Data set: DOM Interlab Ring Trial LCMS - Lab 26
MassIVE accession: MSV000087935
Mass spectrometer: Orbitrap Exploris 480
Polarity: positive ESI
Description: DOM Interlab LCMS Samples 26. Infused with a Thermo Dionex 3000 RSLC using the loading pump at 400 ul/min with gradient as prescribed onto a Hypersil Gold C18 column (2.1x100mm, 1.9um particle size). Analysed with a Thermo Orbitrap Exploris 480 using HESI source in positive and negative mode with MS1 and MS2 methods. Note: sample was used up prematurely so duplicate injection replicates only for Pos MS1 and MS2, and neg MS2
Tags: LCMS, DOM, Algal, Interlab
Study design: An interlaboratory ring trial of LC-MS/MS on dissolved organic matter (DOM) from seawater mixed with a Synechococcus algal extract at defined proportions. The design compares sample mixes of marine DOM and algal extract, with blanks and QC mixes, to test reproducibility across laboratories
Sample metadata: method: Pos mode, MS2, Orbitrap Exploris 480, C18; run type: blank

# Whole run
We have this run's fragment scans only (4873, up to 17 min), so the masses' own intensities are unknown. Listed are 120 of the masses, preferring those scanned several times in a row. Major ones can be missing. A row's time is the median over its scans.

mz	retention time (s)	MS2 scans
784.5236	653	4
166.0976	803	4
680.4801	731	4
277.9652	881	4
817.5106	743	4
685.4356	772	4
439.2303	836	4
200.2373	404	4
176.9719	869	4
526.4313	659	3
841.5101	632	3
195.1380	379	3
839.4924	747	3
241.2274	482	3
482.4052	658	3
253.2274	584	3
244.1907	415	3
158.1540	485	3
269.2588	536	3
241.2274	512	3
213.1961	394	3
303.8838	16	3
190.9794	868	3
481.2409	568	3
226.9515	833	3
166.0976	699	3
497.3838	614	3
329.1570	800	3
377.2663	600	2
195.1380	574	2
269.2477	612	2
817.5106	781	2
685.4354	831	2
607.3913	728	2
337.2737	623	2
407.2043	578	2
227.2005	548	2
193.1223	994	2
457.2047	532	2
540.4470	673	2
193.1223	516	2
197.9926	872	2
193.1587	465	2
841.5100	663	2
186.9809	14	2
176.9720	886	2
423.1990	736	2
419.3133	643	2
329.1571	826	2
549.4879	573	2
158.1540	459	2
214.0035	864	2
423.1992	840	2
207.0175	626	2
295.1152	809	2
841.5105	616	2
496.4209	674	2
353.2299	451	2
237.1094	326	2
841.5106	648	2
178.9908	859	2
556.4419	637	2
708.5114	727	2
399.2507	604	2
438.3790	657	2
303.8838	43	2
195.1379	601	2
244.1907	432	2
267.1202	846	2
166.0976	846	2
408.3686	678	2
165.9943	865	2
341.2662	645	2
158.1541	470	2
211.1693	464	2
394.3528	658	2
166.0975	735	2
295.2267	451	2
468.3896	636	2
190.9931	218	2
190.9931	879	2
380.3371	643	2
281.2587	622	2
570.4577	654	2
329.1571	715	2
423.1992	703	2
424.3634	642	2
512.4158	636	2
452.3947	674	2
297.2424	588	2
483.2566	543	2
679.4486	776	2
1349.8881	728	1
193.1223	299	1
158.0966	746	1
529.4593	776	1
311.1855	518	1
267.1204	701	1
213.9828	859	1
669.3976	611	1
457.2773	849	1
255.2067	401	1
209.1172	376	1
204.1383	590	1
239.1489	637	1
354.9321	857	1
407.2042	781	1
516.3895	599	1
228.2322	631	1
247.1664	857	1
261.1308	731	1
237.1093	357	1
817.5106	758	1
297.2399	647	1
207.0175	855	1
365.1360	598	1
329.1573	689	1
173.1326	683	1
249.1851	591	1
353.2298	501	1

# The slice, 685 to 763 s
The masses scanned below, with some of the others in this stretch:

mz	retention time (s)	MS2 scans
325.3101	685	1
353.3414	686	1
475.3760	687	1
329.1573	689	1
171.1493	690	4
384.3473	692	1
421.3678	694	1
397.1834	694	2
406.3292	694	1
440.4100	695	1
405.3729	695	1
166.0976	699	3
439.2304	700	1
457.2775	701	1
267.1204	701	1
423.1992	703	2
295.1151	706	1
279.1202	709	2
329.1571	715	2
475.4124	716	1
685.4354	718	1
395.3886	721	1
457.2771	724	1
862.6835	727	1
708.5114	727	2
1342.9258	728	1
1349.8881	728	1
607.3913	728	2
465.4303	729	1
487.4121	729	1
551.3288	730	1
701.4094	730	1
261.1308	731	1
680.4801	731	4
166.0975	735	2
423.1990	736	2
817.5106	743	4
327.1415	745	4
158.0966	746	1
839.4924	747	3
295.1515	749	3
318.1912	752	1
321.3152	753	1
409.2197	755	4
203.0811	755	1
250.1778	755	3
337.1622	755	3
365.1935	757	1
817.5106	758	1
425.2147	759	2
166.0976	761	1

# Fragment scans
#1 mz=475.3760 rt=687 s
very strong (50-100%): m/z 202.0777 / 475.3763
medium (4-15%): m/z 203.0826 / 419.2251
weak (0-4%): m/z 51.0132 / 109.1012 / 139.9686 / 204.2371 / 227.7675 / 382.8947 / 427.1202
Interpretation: Formula candidates: C28H52NaO4+ 0.08.

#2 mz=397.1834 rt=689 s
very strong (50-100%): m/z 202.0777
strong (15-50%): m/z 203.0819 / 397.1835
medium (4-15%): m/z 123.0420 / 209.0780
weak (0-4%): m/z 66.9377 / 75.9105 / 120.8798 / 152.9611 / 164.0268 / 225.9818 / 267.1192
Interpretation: Best ion formula, uncertain: C18H30NaO8+.
Annotated peaks:
  m/z 123.0420 C5H8NaO2+
  m/z 209.0780 C9H14NaO4+ (loss of C9H16O4)
  m/z 397.1835 C18H30NaO8+ (precursor)

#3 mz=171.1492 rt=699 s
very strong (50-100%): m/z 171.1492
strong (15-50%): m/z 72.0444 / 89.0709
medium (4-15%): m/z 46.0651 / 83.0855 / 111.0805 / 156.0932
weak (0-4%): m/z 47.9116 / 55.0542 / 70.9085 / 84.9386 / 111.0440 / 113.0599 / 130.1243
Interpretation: Likely 3-Cyclohexyl-1,1-dimethylurea, CN(C)C(=O)NC1CCCCC1 (C9H18N2O, [M+H]+). Likely class: Organic carbonic acids and derivatives.
Annotated peaks:
  m/z 46.0651 C2H8N+ (loss of C7H11NO)
  m/z 55.0542 C4H7+ (loss of C5H12N2O)
  m/z 72.0444 C3H6NO+ (loss of C6H13N)
  m/z 83.0855 C6H11+ (*C1CCCCC1)
  m/z 89.0709 C3H9N2O+ (loss of C6H10)
  m/z 111.0805 C7H11O+ (loss of C2H8N2)
  m/z 171.1492 C9H19N2O+ (precursor)
Chance of each structure for C9H18N2O [M+H]+:
  3-Cyclohexyl-1,1-dimethylurea, CN(C)C(=O)NC1CCCCC1 (88%)
  not listed (12%)

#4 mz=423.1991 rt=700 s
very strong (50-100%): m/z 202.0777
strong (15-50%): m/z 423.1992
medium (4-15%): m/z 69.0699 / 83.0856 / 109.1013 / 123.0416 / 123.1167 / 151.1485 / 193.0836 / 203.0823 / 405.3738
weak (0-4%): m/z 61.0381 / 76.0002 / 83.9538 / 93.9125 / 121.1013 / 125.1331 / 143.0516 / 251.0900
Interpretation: Best ion formula, uncertain: C20H32NaO8+.
Annotated peaks:
  m/z 69.0699 C5H9+
  m/z 83.0856 C6H11+
  m/z 109.1013 C8H13+
  m/z 123.0416 C5H8NaO2+
  m/z 123.1167 C9H15+
  m/z 151.1485 C11H19+
  m/z 193.0836 C9H14NaO3+
  m/z 423.1992 C20H32NaO8+ (precursor)

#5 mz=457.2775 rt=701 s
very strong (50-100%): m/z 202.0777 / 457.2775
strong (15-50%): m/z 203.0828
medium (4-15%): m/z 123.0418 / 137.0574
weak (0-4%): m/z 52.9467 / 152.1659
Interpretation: Formula candidates: C22H42NaO8+ 0.30.

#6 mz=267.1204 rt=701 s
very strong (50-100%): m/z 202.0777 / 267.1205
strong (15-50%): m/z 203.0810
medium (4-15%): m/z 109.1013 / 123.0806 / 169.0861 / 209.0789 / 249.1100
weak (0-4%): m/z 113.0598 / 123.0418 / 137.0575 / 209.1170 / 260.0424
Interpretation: Best ion formula, uncertain: C12H20NaO5+. Some main peaks are unassigned, so the spectrum may be mixed.

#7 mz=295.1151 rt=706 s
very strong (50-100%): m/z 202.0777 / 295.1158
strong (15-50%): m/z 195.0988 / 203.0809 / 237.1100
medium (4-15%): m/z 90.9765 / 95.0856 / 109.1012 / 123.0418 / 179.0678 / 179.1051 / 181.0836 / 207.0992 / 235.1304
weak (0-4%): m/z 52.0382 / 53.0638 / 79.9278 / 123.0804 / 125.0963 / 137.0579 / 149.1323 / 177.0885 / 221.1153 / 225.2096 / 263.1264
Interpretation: Best ion formula, uncertain: C13H20NaO6+. This spectrum alone may not be enough to confirm it.

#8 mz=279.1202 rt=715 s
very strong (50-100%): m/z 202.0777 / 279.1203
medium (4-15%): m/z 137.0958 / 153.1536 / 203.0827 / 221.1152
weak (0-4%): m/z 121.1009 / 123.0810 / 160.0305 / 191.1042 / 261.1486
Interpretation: Composition C13H20NaO5+; not identified further. Another ion of the same compound would help confirm this.

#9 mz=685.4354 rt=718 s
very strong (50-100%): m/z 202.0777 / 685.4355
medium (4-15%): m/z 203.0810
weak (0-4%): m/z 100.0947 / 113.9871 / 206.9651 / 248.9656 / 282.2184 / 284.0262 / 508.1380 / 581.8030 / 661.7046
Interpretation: [M+Na]+ of C42H63O4P; best candidate, uncertain: Tris(2,4-di-tert-butylphenyl)phosphate, CC(C)(C)c1ccc(OP(=O)(Oc2ccc(C(C)(C)C)cc2C(C)(C)C)Oc2ccc(C(C)(C)C)cc2C(C)(C)C)c(C(C)(C)C)c1. Another ion of the same compound would help confirm this.

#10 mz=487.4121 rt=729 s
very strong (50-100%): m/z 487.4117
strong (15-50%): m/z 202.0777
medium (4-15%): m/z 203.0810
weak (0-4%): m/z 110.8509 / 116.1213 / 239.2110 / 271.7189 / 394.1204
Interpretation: Composition C30H56NaO3+; not identified further. Another ion of the same compound would help confirm this.

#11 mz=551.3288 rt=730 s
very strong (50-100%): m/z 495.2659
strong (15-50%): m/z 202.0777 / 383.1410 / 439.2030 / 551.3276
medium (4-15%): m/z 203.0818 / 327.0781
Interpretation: [M+H]+ of C34H47O4P; best candidate, uncertain: bis(2,4-ditert-butylphenyl) phenyl phosphate, CC(C)(C)c1ccc(OP(=O)(Oc2ccccc2)Oc2ccc(C(C)(C)C)cc2C(C)(C)C)c(C(C)(C)C)c1. Likely class: Organic phosphoric acids and derivatives.
Annotated peaks:
  m/z 327.0781 C18H16O4P+
  m/z 383.1410 C22H24O4P+ (loss of C12H24)
  m/z 439.2030 C26H32O4P+ (loss of C8H16)
  m/z 495.2659 C30H40O4P+ (loss of C4H8)
  m/z 551.3276 C34H48O4P+ (precursor)
Chance of each structure for C34H47O4P [M+H]+:
  bis(2,4-ditert-butylphenyl) phenyl phosphate, CC(C)(C)c1ccc(OP(=O)(Oc2ccccc2)Oc2ccc(C(C)(C)C)cc2C(C)(C)C)c(C(C)(C)C)c1 (52%)
  not listed (48%)

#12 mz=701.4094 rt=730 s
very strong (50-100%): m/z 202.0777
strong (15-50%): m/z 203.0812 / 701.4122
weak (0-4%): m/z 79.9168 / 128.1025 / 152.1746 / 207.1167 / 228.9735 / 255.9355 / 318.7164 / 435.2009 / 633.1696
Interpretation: [M+K]+ of C42H63O4P; best candidate, uncertain: Tris(2,4-di-tert-butylphenyl)phosphate, CC(C)(C)c1ccc(OP(=O)(Oc2ccc(C(C)(C)C)cc2C(C)(C)C)Oc2ccc(C(C)(C)C)cc2C(C)(C)C)c(C(C)(C)C)c1. Another ion of the same compound would help confirm this.

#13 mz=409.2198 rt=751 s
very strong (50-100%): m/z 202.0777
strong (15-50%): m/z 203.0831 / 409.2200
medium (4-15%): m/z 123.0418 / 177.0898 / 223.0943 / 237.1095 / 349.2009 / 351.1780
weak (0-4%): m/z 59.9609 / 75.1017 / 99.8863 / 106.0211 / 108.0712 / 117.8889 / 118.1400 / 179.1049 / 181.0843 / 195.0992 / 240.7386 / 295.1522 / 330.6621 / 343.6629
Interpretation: Best ion formula, uncertain: C20H34NaO7+. This scan alone may not settle the call.

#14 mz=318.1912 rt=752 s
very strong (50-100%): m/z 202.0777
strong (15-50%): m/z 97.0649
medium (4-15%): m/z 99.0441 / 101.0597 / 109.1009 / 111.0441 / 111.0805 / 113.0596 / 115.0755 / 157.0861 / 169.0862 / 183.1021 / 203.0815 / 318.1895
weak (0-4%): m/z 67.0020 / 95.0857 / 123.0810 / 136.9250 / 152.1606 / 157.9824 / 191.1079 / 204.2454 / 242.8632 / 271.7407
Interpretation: Best ion formula, uncertain: C15H28NO6+. This spectrum alone may not be enough to confirm it. Some main peaks are unassigned, so the spectrum may be mixed.

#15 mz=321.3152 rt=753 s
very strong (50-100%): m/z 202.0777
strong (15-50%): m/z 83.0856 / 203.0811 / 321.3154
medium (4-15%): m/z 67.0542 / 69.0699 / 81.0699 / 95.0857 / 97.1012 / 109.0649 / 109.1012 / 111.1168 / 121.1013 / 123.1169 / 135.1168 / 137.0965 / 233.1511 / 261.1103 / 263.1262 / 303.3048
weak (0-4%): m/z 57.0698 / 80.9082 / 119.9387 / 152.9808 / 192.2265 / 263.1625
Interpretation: Composition C22H41O+; not identified further.

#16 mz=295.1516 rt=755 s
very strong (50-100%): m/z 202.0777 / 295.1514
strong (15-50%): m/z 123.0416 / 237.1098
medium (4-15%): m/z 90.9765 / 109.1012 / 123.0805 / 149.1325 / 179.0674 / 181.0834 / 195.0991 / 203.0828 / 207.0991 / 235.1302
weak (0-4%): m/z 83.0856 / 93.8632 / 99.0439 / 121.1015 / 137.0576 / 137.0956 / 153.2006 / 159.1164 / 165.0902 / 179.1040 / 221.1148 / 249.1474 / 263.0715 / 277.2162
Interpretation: Likely magnesium adduct ion: MgC16H24O2Na+.

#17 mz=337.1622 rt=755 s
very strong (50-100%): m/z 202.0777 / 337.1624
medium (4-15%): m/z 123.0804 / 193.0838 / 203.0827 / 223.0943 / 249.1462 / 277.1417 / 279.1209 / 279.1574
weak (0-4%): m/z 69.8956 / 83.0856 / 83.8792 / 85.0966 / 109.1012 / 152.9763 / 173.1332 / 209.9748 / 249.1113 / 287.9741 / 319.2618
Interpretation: Best ion formula, uncertain: C16H26NaO6+.

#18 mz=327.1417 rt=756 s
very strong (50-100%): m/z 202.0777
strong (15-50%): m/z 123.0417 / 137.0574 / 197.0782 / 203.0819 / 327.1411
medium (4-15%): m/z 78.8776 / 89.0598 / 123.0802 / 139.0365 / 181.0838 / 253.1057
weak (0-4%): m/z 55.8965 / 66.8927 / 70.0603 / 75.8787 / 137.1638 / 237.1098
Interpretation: Best ion formula, uncertain: C14H24NaO7+.

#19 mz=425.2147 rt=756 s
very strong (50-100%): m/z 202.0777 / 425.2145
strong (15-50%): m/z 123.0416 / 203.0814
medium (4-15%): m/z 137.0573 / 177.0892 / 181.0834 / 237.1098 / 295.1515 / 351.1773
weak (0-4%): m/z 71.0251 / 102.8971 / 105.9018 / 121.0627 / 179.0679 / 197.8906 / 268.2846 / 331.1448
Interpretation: Likely formula C20H34O8 ([M+Na]+, ion C20H34NaO8+). This scan alone may not settle the call.
Annotated peaks:
  m/z 123.0416 C5H8NaO2+
  m/z 137.0573 C6H10NaO2+
  m/z 177.0892 C9H14NaO2+
  m/z 181.0834 C8H14NaO3+
  m/z 237.1098 C11H18NaO4+ (loss of C9H16O4)
  m/z 295.1515 C14H24NaO5+ (loss of C6H10O3)
  m/z 351.1773 C17H28NaO6+ (loss of C3H6O2)
  m/z 425.2145 C20H34NaO8+ (precursor)

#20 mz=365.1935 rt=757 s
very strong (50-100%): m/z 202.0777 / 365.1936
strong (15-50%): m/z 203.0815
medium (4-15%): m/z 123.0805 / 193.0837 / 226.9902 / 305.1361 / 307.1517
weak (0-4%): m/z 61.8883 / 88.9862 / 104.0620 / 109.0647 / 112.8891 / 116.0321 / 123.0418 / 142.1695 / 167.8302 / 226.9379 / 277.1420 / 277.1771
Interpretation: Best ion formula, uncertain: C18H30NaO6+. May be an in-source fragment. Some main peaks are unassigned, so the spectrum may be mixed.

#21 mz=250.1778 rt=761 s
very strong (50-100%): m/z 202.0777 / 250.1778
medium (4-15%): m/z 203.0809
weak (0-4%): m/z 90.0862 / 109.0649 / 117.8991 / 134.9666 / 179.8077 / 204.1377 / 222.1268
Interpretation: Composition C13H25NNaO2+; not identified further. Another ion of the same compound would help confirm this.

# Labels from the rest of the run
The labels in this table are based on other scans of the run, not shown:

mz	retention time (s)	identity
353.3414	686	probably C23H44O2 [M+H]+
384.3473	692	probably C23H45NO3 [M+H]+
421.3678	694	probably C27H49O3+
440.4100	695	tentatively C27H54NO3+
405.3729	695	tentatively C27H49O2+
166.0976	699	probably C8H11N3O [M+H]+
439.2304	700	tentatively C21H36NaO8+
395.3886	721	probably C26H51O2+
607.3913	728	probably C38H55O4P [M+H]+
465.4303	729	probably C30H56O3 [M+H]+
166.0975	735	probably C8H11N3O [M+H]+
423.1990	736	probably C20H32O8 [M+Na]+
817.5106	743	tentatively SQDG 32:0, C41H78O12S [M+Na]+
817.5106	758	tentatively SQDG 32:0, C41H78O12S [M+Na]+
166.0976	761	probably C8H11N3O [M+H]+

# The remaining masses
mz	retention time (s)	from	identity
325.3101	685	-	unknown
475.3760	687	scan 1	unknown
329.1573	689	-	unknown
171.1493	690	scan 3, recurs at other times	likely 3-Cyclohexyl-1,1-dimethylurea, C9H18N2O [M+H]+ (perhaps background, or a peak's tail)
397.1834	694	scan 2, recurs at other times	tentatively C18H30NaO8+ (perhaps background, or a peak's tail)
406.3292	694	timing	probably [M+Na]+ of the molecule that gives 384.3473 (C23H45NO3)
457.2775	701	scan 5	unknown
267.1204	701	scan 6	tentatively C12H20NaO5+ (the spectrum may be mixed)
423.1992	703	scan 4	tentatively C20H32NaO8+
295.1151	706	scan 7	tentatively C13H20NaO6+
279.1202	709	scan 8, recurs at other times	probably C13H20NaO5+ (perhaps background, or a peak's tail)
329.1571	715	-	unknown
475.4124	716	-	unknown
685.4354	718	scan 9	tentatively Tris(2,4-di-tert-butylphenyl)phosphate, C42H63O4P [M+Na]+, usually a lab contaminant
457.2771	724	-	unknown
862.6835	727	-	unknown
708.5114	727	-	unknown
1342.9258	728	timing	probably [2M+NH4]+ of the molecule that gives 701.4094 (tentatively Tris(2,4-di-tert-butylphenyl)phosphate), usually a lab contaminant
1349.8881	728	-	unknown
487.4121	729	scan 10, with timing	probably [M+Na]+ of the molecule that gives 465.4303 (C30H56O3)
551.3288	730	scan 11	tentatively bis(2,4-ditert-butylphenyl) phenyl phosphate, C34H47O4P [M+H]+, usually a lab contaminant
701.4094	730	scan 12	tentatively Tris(2,4-di-tert-butylphenyl)phosphate, C42H63O4P [M+K]+, usually a lab contaminant
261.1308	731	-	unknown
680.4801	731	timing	probably [M+NH4]+ of the molecule that gives 701.4094 (tentatively Tris(2,4-di-tert-butylphenyl)phosphate), usually a lab contaminant
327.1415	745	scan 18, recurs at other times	tentatively C14H24NaO7+ (perhaps background, or a peak's tail)
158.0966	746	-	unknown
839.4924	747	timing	probably [M+2Na-H]+ of the molecule that gives 817.5106 (tentatively SQDG 32:0)
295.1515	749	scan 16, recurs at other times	probably a magnesium adduct ion (perhaps background, or a peak's tail)
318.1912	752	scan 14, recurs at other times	tentatively C15H28NO6+ (the spectrum may be mixed) (perhaps background, or a peak's tail)
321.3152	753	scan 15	probably C22H41O+
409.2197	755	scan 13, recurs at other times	tentatively C20H34NaO7+ (perhaps background, or a peak's tail)
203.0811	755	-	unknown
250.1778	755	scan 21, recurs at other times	probably C13H25NNaO2+ (perhaps background, or a peak's tail)
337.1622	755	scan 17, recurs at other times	tentatively C16H26NaO6+ (perhaps background, or a peak's tail)
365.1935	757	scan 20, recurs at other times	tentatively C18H30NaO6+ (the spectrum may be mixed) (perhaps background, or a peak's tail)
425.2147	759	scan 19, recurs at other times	probably C20H34O8 [M+Na]+ (perhaps background, or a peak's tail)

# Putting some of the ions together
- At 692 s, 2 masses probably come from one molecule, C23H45NO3: 384.3473 [M+H]+ and 406.3292 [M+Na]+.
- At 729 s, 2 masses probably come from one molecule, C30H56O3: 465.4303 [M+H]+ and 487.4121 [M+Na]+.
- At 730 s, 3 masses probably come from one molecule, tentatively Tris(2,4-di-tert-butylphenyl)phosphate (C42H63O4P), usually a lab contaminant: 701.4094 [M+K]+, 680.4801 [M+NH4]+ and 1342.9258 [2M+NH4]+.
- At 743 s, 2 masses probably come from one molecule, tentatively SQDG 32:0 (C41H78O12S): 817.5106 [M+Na]+ and 839.4924 [M+2Na-H]+.